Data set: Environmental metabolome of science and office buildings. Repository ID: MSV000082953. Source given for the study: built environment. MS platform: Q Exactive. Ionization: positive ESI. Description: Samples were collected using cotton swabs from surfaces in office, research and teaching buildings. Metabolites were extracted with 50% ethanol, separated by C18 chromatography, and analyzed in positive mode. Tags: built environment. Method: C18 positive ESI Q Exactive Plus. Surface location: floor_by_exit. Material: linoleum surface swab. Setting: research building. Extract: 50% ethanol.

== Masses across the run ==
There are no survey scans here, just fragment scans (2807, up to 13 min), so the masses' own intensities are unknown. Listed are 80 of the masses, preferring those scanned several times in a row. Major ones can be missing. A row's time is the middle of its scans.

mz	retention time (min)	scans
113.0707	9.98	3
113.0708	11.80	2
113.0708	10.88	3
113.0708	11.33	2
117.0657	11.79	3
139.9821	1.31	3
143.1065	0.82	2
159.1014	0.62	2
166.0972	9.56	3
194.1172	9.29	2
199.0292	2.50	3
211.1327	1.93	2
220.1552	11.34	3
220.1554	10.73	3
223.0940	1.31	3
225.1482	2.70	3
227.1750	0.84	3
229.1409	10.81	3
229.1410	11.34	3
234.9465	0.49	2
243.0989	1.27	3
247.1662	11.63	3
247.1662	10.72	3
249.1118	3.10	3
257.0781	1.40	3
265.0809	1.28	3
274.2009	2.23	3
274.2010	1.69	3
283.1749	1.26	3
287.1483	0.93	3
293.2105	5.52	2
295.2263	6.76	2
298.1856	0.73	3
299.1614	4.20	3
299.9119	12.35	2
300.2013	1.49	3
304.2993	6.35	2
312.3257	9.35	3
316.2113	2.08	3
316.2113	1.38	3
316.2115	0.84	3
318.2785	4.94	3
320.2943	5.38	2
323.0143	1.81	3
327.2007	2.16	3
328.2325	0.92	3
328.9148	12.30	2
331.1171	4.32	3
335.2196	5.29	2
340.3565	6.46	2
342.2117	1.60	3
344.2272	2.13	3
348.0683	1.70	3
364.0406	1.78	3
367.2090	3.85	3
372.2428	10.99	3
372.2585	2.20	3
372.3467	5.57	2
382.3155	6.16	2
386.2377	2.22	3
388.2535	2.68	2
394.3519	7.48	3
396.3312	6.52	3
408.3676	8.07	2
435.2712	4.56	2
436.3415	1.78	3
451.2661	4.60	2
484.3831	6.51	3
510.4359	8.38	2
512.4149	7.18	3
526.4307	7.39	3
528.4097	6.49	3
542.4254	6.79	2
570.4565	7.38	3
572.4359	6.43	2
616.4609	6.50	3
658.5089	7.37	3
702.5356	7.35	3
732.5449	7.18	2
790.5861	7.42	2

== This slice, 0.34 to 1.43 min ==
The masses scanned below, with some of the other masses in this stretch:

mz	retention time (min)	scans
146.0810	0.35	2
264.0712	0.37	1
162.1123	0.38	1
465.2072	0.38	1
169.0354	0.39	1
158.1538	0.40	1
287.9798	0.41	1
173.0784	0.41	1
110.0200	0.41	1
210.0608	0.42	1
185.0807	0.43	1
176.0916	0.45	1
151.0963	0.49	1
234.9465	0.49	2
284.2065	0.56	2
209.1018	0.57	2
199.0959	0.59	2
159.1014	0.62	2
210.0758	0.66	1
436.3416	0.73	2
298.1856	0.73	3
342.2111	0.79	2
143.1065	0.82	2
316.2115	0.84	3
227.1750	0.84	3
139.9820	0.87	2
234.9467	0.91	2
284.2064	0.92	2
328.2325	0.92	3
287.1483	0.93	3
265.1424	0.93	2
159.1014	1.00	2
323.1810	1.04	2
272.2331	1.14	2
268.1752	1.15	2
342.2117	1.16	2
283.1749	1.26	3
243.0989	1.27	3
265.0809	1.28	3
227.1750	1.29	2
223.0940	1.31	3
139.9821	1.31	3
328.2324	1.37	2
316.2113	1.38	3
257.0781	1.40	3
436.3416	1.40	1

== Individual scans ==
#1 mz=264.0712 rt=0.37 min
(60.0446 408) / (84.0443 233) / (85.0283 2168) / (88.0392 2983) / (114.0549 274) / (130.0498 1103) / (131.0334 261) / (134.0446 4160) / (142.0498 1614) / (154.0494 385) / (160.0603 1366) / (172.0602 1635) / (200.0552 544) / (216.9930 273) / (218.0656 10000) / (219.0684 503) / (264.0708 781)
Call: Tentatively 2-[bis(carboxymethyl)amino]pentanedioic acid, O=C(O)CCC(C(=O)O)N(CC(=O)O)CC(=O)O (C9H13NO8, [M+H]+). Confidence 0.53. Likely class: Carboxylic acids and derivatives.
Ranked candidates for C9H13NO8 [M+H]+:
- 2-[bis(carboxymethyl)amino]pentanedioic acid, O=C(O)CCC(C(=O)O)N(CC(=O)O)CC(=O)O: 0.53
- 2-[bis(formyloxymethyl)amino]pentanedioic acid, O=COCN(COC=O)C(CCC(=O)O)C(=O)O: 0.05
- something else: 0.42
Annotated peaks:
- 60.0446 = C2H6NO+
- 85.0283 = C4H5O2+
- 88.0392 = C3H6NO2+
- 130.0498 = C5H8NO3+
- 134.0446 = C4H8NO4+
- 142.0498 = C6H8NO3+
- 160.0603 = C6H10NO4+
- 172.0602 = C7H10NO4+ (loss of C2H4O4)
- 200.0552 = C8H10NO5+ (loss of CH2O2 + H2O)
- 218.0656 = C8H12NO6+ (loss of CH2O2)
- 264.0708 = C9H14NO8+ (precursor)

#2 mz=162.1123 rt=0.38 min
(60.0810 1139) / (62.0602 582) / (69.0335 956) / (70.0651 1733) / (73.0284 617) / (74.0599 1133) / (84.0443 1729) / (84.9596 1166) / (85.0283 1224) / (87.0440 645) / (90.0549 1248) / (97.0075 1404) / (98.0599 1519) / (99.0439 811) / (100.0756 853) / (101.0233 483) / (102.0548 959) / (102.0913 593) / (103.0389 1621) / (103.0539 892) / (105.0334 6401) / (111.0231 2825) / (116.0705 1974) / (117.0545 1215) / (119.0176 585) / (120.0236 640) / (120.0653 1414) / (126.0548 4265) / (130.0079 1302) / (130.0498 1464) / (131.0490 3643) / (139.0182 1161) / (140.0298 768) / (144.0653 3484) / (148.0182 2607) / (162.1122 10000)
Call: Best ion formula, uncertain: C7H16NO3+.

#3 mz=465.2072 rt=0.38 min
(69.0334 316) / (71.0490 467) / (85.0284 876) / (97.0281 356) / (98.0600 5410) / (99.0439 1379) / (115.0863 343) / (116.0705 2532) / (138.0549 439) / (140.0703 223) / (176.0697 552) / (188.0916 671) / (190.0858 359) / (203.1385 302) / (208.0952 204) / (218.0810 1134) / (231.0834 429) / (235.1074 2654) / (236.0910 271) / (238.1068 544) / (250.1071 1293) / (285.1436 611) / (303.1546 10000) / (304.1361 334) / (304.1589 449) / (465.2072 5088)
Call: Tentatively COC1=C(NC(CCC(N)=O)COC2OC(CO)C(O)C(O)C2O)CC(O)(CO)CC1=O or a related isomer (C19H32N2O11, [M+H]+). Confidence 0.52.
Ranked candidates for C19H32N2O11 [M+H]+:
- COC1=C(NC(CCC(N)=O)COC2OC(CO)C(O)C(O)C2O)CC(O)(CO)CC1=O: 0.26
- COC1=C(NC(CCC(N)=O)COC2C(CO)OC(O)C(O)C2O)CC(O)(CO)CC1=O: 0.13
- something else: 0.61
Annotated peaks:
- 71.0490 = C4H7O+
- 85.0284 = C4H5O2+
- 98.0600 = C5H8NO+
- 99.0439 = C5H7O2+
- 116.0705 = C5H10NO2+
- 138.0549 = C7H8NO2+
- 176.0697 = C10H10NO2+
- 188.0916 = C8H14NO4+
- 218.0810 = C12H12NO3+
- 235.1074 = C12H15N2O3+
- 238.1068 = C12H16NO4+
- 250.1071 = C13H16NO4+
- 285.1436 = C13H21N2O5+
- 303.1546 = C13H23N2O6+
- 465.2072 = C19H33N2O11+ (precursor)

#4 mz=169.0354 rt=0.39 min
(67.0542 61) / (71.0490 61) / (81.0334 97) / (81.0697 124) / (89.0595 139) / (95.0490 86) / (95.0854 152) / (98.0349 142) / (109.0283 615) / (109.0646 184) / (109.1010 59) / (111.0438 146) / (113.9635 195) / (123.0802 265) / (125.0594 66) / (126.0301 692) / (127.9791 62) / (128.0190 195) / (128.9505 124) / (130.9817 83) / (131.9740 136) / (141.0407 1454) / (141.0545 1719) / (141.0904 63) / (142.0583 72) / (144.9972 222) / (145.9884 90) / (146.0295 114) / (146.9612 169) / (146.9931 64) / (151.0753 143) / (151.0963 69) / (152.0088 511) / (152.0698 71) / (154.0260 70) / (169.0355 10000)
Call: Ion formula C5H5N4O3+; adduct and structure open.

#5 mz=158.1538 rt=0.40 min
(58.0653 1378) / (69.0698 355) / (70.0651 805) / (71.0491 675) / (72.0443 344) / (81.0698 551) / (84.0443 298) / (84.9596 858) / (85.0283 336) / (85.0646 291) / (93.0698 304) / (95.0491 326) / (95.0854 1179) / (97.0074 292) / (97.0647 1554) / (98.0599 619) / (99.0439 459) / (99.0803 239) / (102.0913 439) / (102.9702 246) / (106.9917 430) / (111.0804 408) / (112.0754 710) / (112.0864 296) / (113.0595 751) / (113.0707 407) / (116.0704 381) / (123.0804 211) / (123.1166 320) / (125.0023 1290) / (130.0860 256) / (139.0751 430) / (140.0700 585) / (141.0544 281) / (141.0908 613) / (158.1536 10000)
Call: C9H20NO+; most likely C9H19NO as [M+H]+. No structure assigned.

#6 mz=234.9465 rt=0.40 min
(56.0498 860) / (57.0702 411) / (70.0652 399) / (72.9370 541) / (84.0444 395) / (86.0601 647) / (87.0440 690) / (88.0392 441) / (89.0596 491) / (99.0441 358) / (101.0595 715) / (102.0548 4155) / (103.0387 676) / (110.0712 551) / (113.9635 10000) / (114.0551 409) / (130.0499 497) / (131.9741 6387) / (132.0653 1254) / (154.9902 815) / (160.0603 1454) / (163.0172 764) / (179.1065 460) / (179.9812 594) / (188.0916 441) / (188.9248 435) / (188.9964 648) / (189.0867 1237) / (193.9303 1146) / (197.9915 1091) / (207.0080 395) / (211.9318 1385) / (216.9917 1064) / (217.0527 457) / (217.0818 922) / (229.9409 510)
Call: Likely iron adduct ion: FeC4H7N2O4S+. Confidence 0.63.

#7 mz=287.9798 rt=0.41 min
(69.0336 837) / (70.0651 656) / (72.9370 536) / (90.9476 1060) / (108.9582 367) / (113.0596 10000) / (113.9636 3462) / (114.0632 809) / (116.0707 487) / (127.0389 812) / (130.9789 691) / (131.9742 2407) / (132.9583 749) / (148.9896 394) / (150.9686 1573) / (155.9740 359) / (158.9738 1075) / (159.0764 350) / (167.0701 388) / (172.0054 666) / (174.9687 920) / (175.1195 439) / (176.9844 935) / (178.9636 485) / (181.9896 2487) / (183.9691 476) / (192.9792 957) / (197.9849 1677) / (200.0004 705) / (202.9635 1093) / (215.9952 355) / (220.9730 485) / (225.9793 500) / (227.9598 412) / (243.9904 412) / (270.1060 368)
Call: Likely iron adduct ion: FeC8H10NO7+. Confidence 0.87.

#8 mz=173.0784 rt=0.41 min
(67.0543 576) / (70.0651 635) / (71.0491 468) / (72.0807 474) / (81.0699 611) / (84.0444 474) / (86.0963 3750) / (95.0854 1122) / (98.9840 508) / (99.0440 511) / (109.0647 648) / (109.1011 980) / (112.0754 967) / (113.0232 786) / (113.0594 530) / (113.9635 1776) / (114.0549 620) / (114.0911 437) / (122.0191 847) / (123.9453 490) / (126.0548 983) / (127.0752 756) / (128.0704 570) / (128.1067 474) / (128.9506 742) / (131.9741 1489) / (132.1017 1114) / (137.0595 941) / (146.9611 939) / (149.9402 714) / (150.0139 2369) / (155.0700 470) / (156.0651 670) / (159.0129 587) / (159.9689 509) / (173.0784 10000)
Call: Fragments with one fitting formula: 128.0704 C6H10NO2+, 126.0548 C6H8NO2+, 114.0549 C5H8NO2+, 113.0232 C5H5O3+, 99.0440 C5H7O2+, 70.0651 C4H8N+. Often a marker: 70.0651 (proline immonium); isomers are possible.

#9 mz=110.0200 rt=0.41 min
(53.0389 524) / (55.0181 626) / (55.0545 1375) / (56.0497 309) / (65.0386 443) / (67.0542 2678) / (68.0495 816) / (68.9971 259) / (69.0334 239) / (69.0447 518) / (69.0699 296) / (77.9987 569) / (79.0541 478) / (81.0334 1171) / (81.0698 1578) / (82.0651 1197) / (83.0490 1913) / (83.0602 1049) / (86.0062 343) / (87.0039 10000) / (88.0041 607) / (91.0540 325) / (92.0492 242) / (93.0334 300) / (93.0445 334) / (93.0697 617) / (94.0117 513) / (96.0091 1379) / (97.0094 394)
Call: Reads as inorganic or metal-containing ion. A better scan would help confirm this. Confidence 0.89.

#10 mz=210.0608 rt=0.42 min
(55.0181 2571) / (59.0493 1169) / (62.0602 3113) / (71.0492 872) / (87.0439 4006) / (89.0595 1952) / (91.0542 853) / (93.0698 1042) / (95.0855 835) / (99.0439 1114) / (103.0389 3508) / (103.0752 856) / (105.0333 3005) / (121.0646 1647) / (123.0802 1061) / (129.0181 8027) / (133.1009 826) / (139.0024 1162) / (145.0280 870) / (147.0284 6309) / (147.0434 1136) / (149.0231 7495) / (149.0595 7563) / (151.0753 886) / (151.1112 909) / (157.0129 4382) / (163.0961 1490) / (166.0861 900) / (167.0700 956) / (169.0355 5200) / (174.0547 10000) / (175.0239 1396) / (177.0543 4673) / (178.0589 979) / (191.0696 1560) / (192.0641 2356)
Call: Ion formula C6H12NO7+; adduct and structure open.

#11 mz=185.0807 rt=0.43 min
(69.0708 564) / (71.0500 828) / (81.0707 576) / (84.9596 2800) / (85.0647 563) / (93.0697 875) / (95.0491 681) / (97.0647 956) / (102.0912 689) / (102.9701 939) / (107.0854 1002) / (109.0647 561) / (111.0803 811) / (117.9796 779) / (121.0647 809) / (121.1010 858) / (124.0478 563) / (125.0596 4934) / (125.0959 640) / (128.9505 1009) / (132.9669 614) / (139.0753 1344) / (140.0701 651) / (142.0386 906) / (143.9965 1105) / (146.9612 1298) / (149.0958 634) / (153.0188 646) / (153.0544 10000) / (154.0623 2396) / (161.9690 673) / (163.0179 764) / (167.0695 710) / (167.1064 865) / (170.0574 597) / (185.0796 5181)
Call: C9H13O4+; most likely C9H12O4 as [M+H]+. No structure assigned. Confidence 0.71.
Annotated peaks:
- 81.0707 = C6H9+
- 85.0647 = C5H9O+
- 93.0697 = C7H9+ (loss of C2H4O4)
- 95.0491 = C6H7O+ (loss of C3H6O3)
- 97.0647 = C6H9O+ (loss of C3H4O3)
- 107.0854 = C8H11+ (loss of CH2O4)
- 109.0647 = C7H9O+ (loss of C2H4O3)
- 111.0803 = C7H11O+ (loss of C2H2O3)
- 121.0647 = C8H9O+ (loss of CH2O2 + H2O)
- 125.0596 = C7H9O2+ (loss of C2H4O2)
- 139.0753 = C8H11O2+ (loss of CH2O2)
- 153.0544 = C8H9O3+ (loss of CH4O)
- 154.0623 = C8H10O3+•
- 167.0695 = C9H11O3+ (loss of H2O)
- 185.0796 = C9H13O4+ (precursor)

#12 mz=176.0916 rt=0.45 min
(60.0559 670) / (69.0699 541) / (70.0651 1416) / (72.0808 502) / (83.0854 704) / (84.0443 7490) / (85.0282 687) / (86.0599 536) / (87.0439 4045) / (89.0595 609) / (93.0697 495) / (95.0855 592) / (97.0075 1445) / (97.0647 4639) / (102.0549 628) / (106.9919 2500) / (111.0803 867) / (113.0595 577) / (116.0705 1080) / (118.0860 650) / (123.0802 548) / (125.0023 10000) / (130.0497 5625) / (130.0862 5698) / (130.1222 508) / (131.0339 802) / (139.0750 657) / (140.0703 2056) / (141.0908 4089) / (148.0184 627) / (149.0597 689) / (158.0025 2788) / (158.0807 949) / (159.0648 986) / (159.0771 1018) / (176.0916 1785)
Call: C7H14NO4+; most likely C7H13NO4 as [M+H]+. No structure assigned. Confidence 0.98. Likely class: Carboxylic acids and derivatives.
Ranked candidates for C7H13NO4 [M+H]+:
- Poly(gamma-ethyl L-glutamate), CCOC(=O)CCC(N)C(=O)O: 0.38
- dimethyl 2-aminopentanedioate, COC(=O)CCC(N)C(=O)OC: 0.13
- something else: 0.49
Annotated peaks:
- 69.0699 = C5H9+
- 70.0651 = C4H8N+
- 72.0808 = C4H10N+
- 83.0854 = C6H11+ (loss of CH3NO4)
- 84.0443 = C4H6NO+ (loss of C3H8O3)
- 85.0282 = C4H5O2+ (loss of C3H9NO2)
- 86.0599 = C4H8NO+ (loss of C3H6O3)
- 87.0439 = C4H7O2+ (loss of C3H7NO2)
- 89.0595 = C4H9O2+ (loss of C3H5NO2)
- 97.0647 = C6H9O+ (loss of CH5NO3)
- 102.0549 = C4H8NO2+ (loss of C3H6O2)
- 113.0595 = C6H9O2+ (loss of CH5NO2)
- 116.0705 = C5H10NO2+ (loss of C2H4O2)
- 118.0860 = C5H12NO2+ (loss of C2H2O2)
- 130.0497 = C5H8NO3+ (loss of C2H6O)
- 130.0862 = C6H12NO2+ (loss of CH2O2)
- 131.0339 = C5H7O4+ (loss of C2H7N)
- 140.0703 = C7H10NO2+ (loss of 2 H2O)
- 158.0807 = C7H12NO3+ (loss of H2O)
- 159.0648 = C7H11O4+ (loss of NH3)
- 176.0916 = C7H14NO4+ (precursor)

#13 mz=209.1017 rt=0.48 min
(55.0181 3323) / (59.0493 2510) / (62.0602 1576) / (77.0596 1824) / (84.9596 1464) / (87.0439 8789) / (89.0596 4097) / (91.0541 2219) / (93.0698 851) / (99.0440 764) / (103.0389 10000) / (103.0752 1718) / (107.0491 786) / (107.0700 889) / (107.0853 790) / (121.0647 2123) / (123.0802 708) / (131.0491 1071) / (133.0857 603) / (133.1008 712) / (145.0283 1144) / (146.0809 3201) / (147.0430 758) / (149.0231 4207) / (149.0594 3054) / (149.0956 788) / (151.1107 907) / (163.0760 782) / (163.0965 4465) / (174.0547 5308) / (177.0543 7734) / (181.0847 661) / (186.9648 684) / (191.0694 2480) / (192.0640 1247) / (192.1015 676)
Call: Ion formula C8H17O6+; adduct and structure open. Confidence 0.99.
Annotated peaks:
- 55.0181 = C3H3O+
- 59.0493 = C3H7O+
- 77.0596 = C3H9O2+
- 87.0439 = C4H7O2+
- 89.0596 = C4H9O2+
- 91.0541 = C7H7+
- 93.0698 = C7H9+
- 99.0440 = C5H7O2+
- 103.0389 = C4H7O3+
- 103.0752 = C5H11O2+
- 107.0491 = C7H7O+
- 107.0700 = C4H11O3+
- 133.0857 = C6H13O3+ (loss of C2H4O3)
- 163.0965 = C7H15O4+ (loss of CH2O2)

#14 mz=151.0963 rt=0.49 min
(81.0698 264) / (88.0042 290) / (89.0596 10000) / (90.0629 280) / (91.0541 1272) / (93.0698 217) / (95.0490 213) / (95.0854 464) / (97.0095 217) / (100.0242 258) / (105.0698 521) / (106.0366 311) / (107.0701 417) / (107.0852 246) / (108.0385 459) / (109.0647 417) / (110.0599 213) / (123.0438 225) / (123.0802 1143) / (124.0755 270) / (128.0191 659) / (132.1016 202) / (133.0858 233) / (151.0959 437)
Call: Likely Triethylene glycol, OCCOCCOCCO (C6H14O4, [M+H]+). Confidence 0.77. Likely class: Organooxygen compounds.
Ranked candidates for C6H14O4 [M+H]+:
- Triethylene glycol, OCCOCCOCCO: 0.77
- something else: 0.23
Annotated peaks:
- 89.0596 = C4H9O2+ (loss of C2H6O2)
- 107.0701 = C4H11O3+ (loss of C2H4O)
- 151.0959 = C6H15O4+ (precursor)

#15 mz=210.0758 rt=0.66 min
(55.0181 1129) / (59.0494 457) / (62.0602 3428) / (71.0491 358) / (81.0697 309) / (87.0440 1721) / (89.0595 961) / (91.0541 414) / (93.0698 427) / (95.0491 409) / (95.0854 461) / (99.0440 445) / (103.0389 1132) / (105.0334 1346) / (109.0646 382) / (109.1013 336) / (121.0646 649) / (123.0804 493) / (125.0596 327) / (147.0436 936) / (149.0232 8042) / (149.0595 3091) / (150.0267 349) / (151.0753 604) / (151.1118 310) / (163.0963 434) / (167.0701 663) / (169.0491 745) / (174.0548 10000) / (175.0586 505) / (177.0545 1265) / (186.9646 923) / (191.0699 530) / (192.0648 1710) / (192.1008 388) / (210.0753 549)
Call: Ion formula C10H12NO4+; adduct and structure open. Confidence 1.00.
Annotated peaks:
- 55.0181 = C3H3O+
- 59.0494 = C3H7O+
- 62.0602 = C2H8NO+
- 87.0440 = C4H7O2+
- 89.0595 = C4H9O2+
- 91.0541 = C7H7+
- 93.0698 = C7H9+
- 95.0491 = C6H7O+
- 95.0854 = C7H11+
- 99.0440 = C5H7O2+
- 103.0389 = C4H7O3+
- 105.0334 = C7H5O+
- 121.0646 = C8H9O+ (loss of C2H3NO3)
- 123.0804 = C8H11O+ (loss of C2HNO3)
- 147.0436 = C9H7O2+ (loss of CH5NO2)
- 149.0232 = C8H5O3+ (loss of C2H7NO)
- 149.0595 = C9H9O2+ (loss of CH3NO2)
- 151.0753 = C9H11O2+ (loss of CHNO2)
- 167.0701 = C9H11O3+ (loss of HNCO)
- 169.0491 = C8H9O4+ (loss of C2H3N)
- 174.0548 = C10H8NO2+ (loss of 2 H2O)
- 192.0648 = C10H10NO3+ (loss of H2O)
- 210.0753 = C10H12NO4+ (precursor)

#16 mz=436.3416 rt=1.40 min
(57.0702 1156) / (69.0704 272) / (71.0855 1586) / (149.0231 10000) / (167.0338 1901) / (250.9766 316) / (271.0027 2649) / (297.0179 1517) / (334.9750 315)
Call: C26H46NO4+; most likely C26H42O4 as [M+NH4]+. No structure assigned. Confidence 0.96. Likely class: Benzene and substituted derivatives.
Annotated peaks:
- 57.0702 = C4H9+
- 71.0855 = C5H11+
- 149.0231 = C8H5O3+
- 167.0338 = C8H7O4+

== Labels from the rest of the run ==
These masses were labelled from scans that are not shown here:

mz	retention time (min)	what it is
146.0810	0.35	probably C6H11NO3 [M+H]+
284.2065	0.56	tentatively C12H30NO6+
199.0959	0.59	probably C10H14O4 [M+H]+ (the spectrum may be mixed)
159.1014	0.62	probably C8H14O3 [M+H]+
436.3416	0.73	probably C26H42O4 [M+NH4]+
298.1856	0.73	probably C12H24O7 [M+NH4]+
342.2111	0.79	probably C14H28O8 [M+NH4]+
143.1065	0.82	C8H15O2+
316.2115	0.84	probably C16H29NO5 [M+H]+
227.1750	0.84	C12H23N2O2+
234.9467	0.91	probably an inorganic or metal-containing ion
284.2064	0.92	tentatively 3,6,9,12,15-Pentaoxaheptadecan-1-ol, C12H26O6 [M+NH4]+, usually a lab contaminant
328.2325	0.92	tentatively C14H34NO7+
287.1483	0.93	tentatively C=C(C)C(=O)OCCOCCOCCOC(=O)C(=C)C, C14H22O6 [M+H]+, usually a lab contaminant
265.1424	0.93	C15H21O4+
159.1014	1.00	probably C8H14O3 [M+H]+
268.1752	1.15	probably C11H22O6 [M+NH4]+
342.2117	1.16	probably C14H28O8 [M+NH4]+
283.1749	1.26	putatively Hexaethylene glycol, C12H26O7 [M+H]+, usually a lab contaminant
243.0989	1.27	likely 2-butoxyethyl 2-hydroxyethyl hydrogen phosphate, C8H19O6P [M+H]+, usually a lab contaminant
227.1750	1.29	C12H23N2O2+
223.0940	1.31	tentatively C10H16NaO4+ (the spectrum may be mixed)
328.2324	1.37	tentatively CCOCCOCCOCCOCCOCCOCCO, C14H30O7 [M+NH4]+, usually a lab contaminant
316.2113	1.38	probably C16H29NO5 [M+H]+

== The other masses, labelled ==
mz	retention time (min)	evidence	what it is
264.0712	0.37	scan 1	tentatively 2-[bis(carboxymethyl)amino]pentanedioic acid, C9H13NO8 [M+H]+
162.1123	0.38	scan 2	tentatively C7H16NO3+
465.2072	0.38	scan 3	tentatively COC1=C(NC(CCC(N)=O)COC2OC(CO)C(O)C(O)C2O)CC(O)(CO)CC1=O or an isomer, C19H32N2O11 [M+H]+
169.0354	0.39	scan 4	probably C5H5N4O3+
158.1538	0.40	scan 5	probably C9H19NO [M+H]+
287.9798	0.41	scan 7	probably an iron adduct ion
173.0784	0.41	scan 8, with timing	probably [M+Na]+ of the molecule that gives 151.0963 (likely Triethylene glycol), usually a lab contaminant
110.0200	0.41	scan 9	probably an inorganic or metal-containing ion
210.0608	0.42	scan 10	probably C6H12NO7+
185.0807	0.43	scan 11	probably C9H12O4 [M+H]+
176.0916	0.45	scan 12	probably C7H13NO4 [M+H]+
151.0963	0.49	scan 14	likely Triethylene glycol, C6H14O4 [M+H]+, usually a lab contaminant
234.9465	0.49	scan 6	probably an iron adduct ion
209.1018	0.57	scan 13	C8H17O6+
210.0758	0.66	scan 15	C10H12NO4+
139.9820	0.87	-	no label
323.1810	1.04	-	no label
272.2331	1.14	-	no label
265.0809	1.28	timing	probably [M+Na]+ of the molecule that gives 243.0989 (C8H19O6P), usually a lab contaminant
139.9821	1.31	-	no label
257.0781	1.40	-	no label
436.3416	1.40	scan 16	probably C26H42O4 [M+NH4]+

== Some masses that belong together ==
- At 0.49 min, 2 masses probably come from one molecule, likely Triethylene glycol (C6H14O4), usually a lab contaminant: 151.0963 [M+H]+ and 173.0784 [M+Na]+.
- At 1.27 min, 2 masses probably come from one molecule, likely 2-butoxyethyl 2-hydroxyethyl hydrogen phosphate (C8H19O6P), usually a lab contaminant: 243.0989 [M+H]+ and 265.0809 [M+Na]+.